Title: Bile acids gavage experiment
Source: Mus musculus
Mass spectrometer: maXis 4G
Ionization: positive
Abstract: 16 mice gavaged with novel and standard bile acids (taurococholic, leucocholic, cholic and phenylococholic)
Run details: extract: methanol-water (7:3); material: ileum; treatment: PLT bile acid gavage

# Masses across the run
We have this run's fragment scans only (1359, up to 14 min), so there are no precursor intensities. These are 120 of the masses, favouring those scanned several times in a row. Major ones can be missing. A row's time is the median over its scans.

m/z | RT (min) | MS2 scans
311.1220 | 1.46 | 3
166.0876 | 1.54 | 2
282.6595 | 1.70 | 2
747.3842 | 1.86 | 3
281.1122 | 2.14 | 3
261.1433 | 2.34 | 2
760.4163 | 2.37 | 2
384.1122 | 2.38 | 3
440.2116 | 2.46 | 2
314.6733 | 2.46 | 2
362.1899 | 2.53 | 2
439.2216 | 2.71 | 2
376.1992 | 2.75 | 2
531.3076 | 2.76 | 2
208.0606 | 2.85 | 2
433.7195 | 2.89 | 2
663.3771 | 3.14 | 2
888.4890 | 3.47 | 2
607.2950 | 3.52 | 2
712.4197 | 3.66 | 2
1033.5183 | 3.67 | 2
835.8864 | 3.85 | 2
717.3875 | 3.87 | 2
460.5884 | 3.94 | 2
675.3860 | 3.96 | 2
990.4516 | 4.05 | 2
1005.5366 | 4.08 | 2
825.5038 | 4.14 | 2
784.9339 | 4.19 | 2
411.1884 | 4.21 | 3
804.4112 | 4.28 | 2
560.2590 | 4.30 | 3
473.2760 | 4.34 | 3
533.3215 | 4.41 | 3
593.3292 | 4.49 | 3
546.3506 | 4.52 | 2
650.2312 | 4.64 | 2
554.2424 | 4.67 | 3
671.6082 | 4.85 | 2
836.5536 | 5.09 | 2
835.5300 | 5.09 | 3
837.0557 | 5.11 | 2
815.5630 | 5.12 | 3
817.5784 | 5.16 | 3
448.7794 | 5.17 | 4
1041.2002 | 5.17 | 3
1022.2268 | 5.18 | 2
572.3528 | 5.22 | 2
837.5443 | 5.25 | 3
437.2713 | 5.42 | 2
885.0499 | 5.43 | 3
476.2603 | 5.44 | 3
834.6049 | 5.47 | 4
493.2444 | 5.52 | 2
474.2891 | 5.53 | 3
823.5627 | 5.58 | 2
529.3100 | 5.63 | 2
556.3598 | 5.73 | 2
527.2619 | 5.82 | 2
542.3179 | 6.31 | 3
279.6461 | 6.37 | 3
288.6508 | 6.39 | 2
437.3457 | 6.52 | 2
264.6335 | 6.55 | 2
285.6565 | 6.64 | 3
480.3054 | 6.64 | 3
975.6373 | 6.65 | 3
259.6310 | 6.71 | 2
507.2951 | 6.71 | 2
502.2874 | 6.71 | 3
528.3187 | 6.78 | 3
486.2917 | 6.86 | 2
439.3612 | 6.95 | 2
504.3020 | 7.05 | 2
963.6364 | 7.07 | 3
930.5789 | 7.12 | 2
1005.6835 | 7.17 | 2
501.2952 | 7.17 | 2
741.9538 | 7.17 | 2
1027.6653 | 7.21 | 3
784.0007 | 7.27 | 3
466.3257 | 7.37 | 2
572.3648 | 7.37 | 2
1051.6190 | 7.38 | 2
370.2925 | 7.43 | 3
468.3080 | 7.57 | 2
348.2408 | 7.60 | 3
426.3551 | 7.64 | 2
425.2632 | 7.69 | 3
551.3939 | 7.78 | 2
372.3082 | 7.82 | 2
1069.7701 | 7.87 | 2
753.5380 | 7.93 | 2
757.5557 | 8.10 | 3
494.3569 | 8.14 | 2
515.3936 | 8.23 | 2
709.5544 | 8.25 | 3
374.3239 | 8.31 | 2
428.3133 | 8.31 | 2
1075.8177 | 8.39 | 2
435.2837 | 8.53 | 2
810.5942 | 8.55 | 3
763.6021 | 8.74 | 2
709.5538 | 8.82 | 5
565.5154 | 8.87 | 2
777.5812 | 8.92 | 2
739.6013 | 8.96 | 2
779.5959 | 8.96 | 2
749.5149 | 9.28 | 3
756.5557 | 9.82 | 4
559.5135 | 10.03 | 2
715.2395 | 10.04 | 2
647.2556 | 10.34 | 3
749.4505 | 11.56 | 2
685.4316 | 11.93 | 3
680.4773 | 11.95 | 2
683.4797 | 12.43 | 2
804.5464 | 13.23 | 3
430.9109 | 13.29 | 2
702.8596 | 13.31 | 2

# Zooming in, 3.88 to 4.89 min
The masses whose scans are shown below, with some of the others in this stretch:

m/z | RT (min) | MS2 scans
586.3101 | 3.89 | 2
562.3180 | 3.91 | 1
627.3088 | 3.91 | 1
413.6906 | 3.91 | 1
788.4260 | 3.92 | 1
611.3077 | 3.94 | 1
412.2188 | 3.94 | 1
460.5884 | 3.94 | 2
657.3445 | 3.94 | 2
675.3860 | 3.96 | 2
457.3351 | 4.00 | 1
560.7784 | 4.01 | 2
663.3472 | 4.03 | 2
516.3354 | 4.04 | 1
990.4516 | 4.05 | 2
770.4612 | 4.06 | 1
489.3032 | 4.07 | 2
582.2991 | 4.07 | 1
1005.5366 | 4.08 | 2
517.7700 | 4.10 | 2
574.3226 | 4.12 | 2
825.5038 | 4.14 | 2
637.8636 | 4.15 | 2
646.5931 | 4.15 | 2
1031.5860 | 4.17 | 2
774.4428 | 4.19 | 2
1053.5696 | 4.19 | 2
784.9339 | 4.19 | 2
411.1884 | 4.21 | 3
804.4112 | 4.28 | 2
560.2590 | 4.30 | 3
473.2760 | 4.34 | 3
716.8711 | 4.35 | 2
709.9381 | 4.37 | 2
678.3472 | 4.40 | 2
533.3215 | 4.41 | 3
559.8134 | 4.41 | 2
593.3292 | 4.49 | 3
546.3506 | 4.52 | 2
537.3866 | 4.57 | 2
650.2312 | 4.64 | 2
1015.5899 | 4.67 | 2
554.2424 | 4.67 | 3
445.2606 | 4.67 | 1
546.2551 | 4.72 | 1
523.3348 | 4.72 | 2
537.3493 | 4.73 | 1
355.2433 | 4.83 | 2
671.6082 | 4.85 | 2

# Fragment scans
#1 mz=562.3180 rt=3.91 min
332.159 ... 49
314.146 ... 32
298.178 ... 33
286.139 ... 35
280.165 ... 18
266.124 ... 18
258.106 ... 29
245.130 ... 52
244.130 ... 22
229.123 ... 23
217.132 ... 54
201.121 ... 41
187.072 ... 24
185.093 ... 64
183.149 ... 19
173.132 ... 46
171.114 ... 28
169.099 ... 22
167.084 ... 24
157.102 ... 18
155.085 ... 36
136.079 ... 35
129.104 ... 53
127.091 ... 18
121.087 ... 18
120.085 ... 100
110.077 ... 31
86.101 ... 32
Likely formula C28H43N5O7 ([M+H]+, ion C28H44N5O7+). Confidence 0.86. Likely class: Polypeptides. This scan alone may not settle the call.
Fragment ions: 129.104 C6H13N2O+; 157.102 C12H13+; 171.114 C8H15N2O2+; 185.093 C8H13N2O3+; 187.072 C7H11N2O4+; 229.123 C15H17O2+; 244.130 C10H18N3O4+; 245.130 C14H17N2O2+; 258.106 C5H16N5O7+; 266.124 C10H20NO7+; 298.178 C14H24N3O4+; 314.146 C12H20N5O5+

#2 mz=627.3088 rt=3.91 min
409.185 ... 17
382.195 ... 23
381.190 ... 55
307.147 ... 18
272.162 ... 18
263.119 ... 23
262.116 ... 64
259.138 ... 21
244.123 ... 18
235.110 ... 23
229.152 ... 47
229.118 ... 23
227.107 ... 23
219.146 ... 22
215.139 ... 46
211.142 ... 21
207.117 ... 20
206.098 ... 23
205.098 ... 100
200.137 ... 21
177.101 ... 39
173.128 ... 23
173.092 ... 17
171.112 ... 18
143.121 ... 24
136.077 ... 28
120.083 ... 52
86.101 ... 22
Best ion formula, uncertain: C31H43N6O8+. This scan alone may not settle the call. Confidence 0.70.
Possible structures for C31H42N6O8 [M+H]+ (probability): CC(C)CC(NC(=O)C(Cc1ccccc1)NC(=O)CNC(=O)CNC(=O)C(Cc1ccc(O)cc1)NC(=O)C(C)N)C(=O)O: 0.10; CCC(C)C(N)C(=O)NCC(=O)NC(Cc1ccccc1)C(=O)NCC(=O)NC(CO)C(=O)NC(Cc1ccccc1)C(=O)O: 0.08; CC(C)CC(NC(=O)C(Cc1ccccc1)NC(=O)CNC(=O)CNC(=O)C(N)Cc1ccc(O)cc1)C(=O)NC(C)C(=O)O: 0.05; CC(C)CC(NC(=O)C(Cc1ccccc1)NC(=O)CNC(=O)C(CCC(N)=O)NC(=O)C(N)Cc1ccc(O)cc1)C(=O)O: 0.03; CC(C)CC(NC(=O)C(Cc1ccccc1)NC(=O)C(N)CCC(=O)O)C(=O)NC(Cc1ccc(O)cc1)C(=O)NCC(N)=O: 0.03; other: 0.71
Fragment ions: 173.092 C7H13N2O3+; 205.098 C11H13N2O2+; 206.098 C15H12N+; 207.117 C16H15+; 211.142 C6H19N4O4+; 219.146 C8H19N4O3+; 227.107 C15H15O2+; 229.118 C8H15N5O3+•; 262.116 C8H16N5O5+; 272.162 C12H22N3O4+; 381.190 C16H25N6O5+; 409.185 C17H25N6O6+

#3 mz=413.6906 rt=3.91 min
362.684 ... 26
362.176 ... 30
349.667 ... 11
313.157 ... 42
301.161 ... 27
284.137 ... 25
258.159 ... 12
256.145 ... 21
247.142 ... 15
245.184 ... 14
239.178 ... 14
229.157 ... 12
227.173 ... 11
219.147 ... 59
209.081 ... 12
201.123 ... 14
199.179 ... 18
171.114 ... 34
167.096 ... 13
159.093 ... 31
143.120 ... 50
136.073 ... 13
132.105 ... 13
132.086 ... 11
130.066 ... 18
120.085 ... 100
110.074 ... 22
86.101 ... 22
By mass alone: 159.093 C10H11N2+, 130.066 C9H8N+. Commonly read as 159.093 (tryptophan immonium), 130.066 (indole methylene), though other structures fit.

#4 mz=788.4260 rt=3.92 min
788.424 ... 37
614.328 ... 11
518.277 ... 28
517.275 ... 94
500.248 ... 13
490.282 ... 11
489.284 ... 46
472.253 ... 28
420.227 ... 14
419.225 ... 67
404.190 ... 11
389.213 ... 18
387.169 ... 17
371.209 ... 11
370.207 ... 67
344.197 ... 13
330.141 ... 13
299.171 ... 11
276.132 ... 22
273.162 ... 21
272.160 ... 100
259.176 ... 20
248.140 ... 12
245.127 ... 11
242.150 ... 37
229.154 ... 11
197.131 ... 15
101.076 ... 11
Best ion formula, uncertain: C37H58N9O10+. Confidence 0.53.
Fragment ions: 242.150 C11H20N3O3+; 245.127 C10H13N8+; 248.140 C13H18N3O2+; 299.171 C12H27O8+; 472.253 C19H34N7O7+; 500.248 C20H34N7O8+; 788.424 C37H58N9O10+ (precursor)

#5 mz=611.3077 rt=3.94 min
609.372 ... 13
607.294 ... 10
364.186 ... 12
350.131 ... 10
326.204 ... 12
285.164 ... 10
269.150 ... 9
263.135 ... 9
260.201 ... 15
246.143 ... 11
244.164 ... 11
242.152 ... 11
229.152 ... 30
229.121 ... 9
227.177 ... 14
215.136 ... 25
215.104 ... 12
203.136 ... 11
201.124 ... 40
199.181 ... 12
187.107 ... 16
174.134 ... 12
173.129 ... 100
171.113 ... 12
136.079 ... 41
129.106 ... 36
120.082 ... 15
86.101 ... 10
By mass alone: 120.082 C8H10N+.

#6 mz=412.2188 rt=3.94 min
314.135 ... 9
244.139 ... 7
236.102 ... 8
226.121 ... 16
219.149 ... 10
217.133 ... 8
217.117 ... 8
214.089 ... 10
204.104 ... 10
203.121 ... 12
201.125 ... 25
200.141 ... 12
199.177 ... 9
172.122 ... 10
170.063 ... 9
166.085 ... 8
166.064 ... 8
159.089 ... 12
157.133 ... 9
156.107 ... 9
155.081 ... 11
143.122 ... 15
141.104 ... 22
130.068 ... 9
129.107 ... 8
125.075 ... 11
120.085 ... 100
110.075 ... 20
Best ion formula, uncertain: C23H30N3O4+. This scan alone may not settle the call. Some main peaks are unassigned, so the spectrum may be mixed.

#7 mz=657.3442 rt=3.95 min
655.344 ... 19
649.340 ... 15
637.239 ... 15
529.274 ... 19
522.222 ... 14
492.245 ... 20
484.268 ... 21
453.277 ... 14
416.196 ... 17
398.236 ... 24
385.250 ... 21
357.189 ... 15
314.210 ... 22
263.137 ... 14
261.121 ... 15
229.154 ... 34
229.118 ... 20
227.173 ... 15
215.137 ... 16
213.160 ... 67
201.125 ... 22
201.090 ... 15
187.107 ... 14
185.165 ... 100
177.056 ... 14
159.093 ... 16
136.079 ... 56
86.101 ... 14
By mass alone: 159.093 C10H11N2+. Commonly read as 159.093 (tryptophan immonium), though other structures fit.

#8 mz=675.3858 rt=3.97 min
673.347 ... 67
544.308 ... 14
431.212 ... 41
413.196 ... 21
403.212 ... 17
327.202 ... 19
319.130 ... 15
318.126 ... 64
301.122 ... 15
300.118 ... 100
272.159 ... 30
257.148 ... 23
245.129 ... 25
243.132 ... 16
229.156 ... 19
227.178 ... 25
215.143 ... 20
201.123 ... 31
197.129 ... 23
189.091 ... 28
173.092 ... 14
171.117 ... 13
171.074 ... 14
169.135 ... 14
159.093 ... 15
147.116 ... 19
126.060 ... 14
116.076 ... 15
By mass alone: 173.092 C7H13N2O3+, 171.117 C13H15+, 169.135 C9H17N2O+, 159.093 C10H11N2+.

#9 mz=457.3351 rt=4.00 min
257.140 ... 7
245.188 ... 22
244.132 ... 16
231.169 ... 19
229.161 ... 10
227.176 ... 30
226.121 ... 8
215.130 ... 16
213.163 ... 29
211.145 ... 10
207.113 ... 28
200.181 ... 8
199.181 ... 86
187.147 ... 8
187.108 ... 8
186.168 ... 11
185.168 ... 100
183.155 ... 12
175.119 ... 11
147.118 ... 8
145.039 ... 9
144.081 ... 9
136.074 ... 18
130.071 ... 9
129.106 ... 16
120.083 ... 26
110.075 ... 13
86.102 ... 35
By mass alone: 147.118 C11H15+, 144.081 C10H10N+.

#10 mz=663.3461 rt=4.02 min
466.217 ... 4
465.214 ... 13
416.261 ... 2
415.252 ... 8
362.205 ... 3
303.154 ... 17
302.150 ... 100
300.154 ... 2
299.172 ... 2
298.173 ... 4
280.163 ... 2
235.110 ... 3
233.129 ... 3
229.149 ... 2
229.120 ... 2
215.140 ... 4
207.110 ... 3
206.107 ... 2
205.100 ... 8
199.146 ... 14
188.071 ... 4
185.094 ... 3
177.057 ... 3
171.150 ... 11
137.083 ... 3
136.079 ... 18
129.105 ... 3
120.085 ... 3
Tentatively Tynorphin, CC(C)C(N)C(=O)NC(C(=O)NC(Cc1ccc(O)cc1)C(=O)N1CCCC1C(=O)NC(Cc1c[nH]c2ccccc12)C(=O)O)C(C)C or a related isomer (C35H46N6O7, [M+H]+). Confidence 0.63.
Fragment ions: 171.150 C9H19N2O+; 215.140 C10H19N2O3+; 415.252 C26H31N4O+; 465.214 C25H29N4O5+

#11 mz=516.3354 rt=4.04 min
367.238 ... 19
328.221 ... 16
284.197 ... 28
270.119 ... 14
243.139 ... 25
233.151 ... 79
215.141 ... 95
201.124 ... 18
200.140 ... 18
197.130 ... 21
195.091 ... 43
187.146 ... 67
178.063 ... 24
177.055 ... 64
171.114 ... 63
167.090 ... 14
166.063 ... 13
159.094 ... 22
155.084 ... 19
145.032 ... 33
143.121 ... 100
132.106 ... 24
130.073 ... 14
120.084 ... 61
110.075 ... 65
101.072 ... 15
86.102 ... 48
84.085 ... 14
Best ion formula, uncertain: C24H46N5O7+.

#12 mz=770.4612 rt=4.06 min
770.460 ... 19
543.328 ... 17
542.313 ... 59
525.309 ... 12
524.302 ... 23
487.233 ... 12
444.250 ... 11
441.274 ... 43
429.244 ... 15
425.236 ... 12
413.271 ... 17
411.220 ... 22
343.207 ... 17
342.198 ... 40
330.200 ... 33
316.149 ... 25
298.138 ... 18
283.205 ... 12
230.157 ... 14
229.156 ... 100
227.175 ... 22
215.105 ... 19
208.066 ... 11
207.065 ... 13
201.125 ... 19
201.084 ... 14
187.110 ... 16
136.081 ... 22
Best ion formula, uncertain: C36H64N7O11+. Confidence 0.69.
Fragment ions: 201.125 C9H17N2O3+; 215.105 C10H11N6+; 229.156 C11H21N2O3+; 283.205 C18H25N3+•; 298.138 C8H20N5O7+; 330.200 C10H28N5O7+; 425.236 C15H33N6O8+; 487.233 C22H35N2O10+; 524.302 C28H44O9+•; 525.309 C28H45O9+; 542.313 C28H46O10+•; 770.460 C36H64N7O11+ (precursor)

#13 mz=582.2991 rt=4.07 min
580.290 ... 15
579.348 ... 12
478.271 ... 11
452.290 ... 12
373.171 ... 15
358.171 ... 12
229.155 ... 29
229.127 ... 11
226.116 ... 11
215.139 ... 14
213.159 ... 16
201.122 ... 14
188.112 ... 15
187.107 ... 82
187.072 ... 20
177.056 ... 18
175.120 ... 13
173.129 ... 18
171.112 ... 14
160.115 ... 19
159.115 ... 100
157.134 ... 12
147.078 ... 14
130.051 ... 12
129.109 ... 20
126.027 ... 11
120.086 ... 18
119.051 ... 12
By mass alone: 173.129 C8H17N2O2+, 157.134 C8H17N2O+, 130.051 C5H8NO3+.

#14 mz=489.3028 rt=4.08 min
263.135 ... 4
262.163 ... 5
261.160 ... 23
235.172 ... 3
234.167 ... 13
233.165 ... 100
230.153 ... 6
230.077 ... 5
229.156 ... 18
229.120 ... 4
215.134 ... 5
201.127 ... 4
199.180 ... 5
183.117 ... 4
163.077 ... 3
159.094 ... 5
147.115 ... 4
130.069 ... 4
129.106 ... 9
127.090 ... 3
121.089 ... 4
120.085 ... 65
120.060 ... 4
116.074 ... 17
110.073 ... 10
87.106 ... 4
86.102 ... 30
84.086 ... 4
The ion is C26H41N4O5+. This scan alone may not settle the call. Confidence 0.94.
Fragment ions: 110.073 C5H8N3+; 229.156 C11H21N2O3+; 233.165 C14H21N2O+; 261.160 C15H21N2O2+

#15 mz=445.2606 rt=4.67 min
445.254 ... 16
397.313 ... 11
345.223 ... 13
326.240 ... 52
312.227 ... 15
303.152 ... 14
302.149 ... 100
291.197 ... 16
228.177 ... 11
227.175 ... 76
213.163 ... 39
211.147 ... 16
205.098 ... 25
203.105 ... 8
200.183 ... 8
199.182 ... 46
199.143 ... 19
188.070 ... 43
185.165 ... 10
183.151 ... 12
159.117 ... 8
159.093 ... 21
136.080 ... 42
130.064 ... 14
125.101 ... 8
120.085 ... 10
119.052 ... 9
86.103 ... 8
By mass alone: 159.117 C12H15+.

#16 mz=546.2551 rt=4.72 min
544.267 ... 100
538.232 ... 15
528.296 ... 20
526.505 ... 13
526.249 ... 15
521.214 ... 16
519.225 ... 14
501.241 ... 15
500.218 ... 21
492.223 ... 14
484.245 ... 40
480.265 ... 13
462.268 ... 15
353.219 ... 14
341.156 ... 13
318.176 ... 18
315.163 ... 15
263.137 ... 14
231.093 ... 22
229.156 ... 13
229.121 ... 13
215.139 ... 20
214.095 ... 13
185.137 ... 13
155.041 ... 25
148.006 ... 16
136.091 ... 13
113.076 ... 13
Precursor loses CH3NO to 501.241, C2H6O to 500.218.

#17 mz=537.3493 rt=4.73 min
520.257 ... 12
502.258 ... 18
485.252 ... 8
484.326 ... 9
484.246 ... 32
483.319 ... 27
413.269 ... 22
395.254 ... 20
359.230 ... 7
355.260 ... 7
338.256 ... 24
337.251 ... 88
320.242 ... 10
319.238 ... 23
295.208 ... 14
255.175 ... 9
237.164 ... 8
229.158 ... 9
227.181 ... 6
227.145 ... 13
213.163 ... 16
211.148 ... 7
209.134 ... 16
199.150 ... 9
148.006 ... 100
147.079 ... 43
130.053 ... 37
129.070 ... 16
The ion is C29H49N2O7+.

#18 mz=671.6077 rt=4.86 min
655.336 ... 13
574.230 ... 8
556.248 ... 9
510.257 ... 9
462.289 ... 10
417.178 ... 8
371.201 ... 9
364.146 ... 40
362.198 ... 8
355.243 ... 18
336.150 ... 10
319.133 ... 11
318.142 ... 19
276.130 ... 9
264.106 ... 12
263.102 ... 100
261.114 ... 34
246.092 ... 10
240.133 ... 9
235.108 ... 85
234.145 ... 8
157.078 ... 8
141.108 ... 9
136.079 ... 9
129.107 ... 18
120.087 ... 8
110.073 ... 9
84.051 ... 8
Not annotated.

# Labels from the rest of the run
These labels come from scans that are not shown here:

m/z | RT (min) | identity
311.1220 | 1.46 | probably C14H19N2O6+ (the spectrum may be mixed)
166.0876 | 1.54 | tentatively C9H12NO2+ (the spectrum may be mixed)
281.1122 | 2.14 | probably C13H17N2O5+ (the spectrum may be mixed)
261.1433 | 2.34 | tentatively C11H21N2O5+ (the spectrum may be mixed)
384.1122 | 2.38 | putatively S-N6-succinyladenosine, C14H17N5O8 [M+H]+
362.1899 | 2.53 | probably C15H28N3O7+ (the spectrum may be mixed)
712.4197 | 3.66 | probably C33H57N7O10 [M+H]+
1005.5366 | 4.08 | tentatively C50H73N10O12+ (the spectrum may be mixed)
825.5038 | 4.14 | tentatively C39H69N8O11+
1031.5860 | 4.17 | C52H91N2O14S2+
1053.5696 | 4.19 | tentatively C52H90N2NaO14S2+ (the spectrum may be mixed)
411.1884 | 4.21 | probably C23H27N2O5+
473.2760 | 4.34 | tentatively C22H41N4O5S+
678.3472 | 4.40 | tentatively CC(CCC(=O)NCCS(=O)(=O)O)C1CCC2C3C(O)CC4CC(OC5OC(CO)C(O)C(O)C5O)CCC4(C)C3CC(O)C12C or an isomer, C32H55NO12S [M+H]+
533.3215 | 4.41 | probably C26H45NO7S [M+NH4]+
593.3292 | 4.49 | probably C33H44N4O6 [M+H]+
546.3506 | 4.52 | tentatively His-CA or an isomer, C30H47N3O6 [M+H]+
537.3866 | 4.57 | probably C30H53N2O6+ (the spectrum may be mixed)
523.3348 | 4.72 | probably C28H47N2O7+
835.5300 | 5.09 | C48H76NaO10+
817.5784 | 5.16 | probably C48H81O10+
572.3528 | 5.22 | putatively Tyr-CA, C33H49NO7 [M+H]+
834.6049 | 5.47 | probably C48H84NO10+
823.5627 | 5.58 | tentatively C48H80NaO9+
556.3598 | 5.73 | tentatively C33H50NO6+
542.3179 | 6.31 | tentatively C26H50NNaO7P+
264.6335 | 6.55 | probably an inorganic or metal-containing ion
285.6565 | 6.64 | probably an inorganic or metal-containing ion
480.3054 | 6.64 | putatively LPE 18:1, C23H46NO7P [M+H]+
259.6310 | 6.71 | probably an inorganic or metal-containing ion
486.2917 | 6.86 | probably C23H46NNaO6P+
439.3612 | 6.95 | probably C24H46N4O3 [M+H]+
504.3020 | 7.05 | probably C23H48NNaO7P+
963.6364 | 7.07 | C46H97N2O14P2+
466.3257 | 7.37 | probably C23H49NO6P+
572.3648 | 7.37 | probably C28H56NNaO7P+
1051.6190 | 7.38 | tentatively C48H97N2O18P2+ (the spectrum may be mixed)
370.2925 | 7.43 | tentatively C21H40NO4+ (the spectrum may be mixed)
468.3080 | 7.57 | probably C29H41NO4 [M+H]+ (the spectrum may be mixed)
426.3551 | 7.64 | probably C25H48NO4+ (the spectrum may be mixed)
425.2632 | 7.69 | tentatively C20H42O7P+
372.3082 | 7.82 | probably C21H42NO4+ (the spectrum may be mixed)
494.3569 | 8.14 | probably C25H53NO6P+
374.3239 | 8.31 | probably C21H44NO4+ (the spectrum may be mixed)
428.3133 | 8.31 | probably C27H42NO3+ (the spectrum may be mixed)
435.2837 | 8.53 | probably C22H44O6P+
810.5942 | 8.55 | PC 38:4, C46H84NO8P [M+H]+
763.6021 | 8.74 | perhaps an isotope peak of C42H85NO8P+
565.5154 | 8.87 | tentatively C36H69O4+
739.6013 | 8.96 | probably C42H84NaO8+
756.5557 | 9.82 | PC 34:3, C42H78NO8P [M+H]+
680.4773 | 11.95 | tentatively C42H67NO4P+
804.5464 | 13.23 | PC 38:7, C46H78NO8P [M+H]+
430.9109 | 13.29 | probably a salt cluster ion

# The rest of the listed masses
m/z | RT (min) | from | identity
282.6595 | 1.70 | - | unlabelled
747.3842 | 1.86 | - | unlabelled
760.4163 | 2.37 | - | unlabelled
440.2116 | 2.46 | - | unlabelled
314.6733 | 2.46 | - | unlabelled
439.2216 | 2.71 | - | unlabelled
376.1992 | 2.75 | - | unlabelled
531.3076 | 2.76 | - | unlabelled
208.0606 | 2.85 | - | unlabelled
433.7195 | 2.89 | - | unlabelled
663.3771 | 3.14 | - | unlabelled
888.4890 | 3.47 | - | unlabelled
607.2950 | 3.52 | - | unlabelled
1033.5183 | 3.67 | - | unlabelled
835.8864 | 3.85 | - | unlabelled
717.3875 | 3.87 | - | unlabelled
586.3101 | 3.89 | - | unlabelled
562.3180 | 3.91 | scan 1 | probably C28H43N5O7 [M+H]+
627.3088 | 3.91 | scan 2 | tentatively C31H43N6O8+
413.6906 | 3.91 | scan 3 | unlabelled
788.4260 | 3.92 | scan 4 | tentatively C37H58N9O10+
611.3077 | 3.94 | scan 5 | unlabelled
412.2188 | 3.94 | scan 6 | tentatively C23H30N3O4+ (the spectrum may be mixed)
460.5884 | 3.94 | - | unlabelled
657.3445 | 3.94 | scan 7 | unlabelled
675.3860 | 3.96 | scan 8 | unlabelled
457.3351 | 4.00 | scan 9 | unlabelled
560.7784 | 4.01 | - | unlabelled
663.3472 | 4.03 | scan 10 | tentatively Tynorphin or an isomer, C35H46N6O7 [M+H]+
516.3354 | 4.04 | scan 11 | tentatively C24H46N5O7+
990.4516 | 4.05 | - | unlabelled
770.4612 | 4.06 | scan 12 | tentatively C36H64N7O11+
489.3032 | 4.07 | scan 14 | probably C26H41N4O5+
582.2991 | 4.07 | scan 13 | unlabelled
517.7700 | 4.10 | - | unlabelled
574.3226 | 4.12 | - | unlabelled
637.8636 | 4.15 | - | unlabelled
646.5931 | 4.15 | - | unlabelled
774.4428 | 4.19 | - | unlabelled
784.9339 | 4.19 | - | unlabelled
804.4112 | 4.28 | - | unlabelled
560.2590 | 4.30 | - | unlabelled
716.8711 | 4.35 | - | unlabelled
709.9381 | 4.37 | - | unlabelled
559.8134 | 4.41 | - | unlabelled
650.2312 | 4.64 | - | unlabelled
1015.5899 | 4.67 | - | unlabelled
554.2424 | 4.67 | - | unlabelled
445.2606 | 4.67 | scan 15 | unlabelled
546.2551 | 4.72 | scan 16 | unlabelled
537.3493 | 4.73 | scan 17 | probably C29H49N2O7+
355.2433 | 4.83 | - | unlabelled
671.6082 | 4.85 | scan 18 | unlabelled
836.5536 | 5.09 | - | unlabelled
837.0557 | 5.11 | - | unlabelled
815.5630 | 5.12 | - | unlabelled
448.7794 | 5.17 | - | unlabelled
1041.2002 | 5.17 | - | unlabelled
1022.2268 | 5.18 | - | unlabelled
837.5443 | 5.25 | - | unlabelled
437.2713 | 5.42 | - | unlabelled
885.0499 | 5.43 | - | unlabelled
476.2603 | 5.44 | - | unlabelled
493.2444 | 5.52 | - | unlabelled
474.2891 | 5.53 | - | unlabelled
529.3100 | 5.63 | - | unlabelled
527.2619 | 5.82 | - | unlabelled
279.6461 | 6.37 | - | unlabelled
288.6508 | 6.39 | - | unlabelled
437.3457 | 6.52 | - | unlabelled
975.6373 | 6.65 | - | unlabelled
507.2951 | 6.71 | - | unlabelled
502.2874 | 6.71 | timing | probably [M+Na]+ of the molecule that gives 480.3054 (putatively LPE 18:1)
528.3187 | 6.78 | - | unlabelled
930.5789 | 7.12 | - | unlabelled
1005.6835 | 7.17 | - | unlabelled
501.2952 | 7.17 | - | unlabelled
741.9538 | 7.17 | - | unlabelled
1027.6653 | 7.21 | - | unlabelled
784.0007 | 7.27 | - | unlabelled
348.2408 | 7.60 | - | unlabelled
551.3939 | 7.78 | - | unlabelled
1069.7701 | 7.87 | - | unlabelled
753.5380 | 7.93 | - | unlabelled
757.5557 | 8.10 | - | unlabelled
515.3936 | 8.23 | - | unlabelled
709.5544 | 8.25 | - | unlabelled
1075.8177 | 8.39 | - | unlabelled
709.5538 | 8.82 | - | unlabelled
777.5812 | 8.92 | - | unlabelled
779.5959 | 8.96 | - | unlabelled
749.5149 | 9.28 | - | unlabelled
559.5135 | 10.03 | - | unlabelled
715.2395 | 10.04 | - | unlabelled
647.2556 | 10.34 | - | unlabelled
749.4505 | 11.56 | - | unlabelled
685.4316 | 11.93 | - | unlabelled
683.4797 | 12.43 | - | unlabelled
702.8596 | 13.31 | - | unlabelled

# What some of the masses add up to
- At 6.64 min, 2 masses probably come from one molecule, putatively LPE 18:1 (C23H46NO7P): 480.3054 [M+H]+ and 502.2874 [M+Na]+.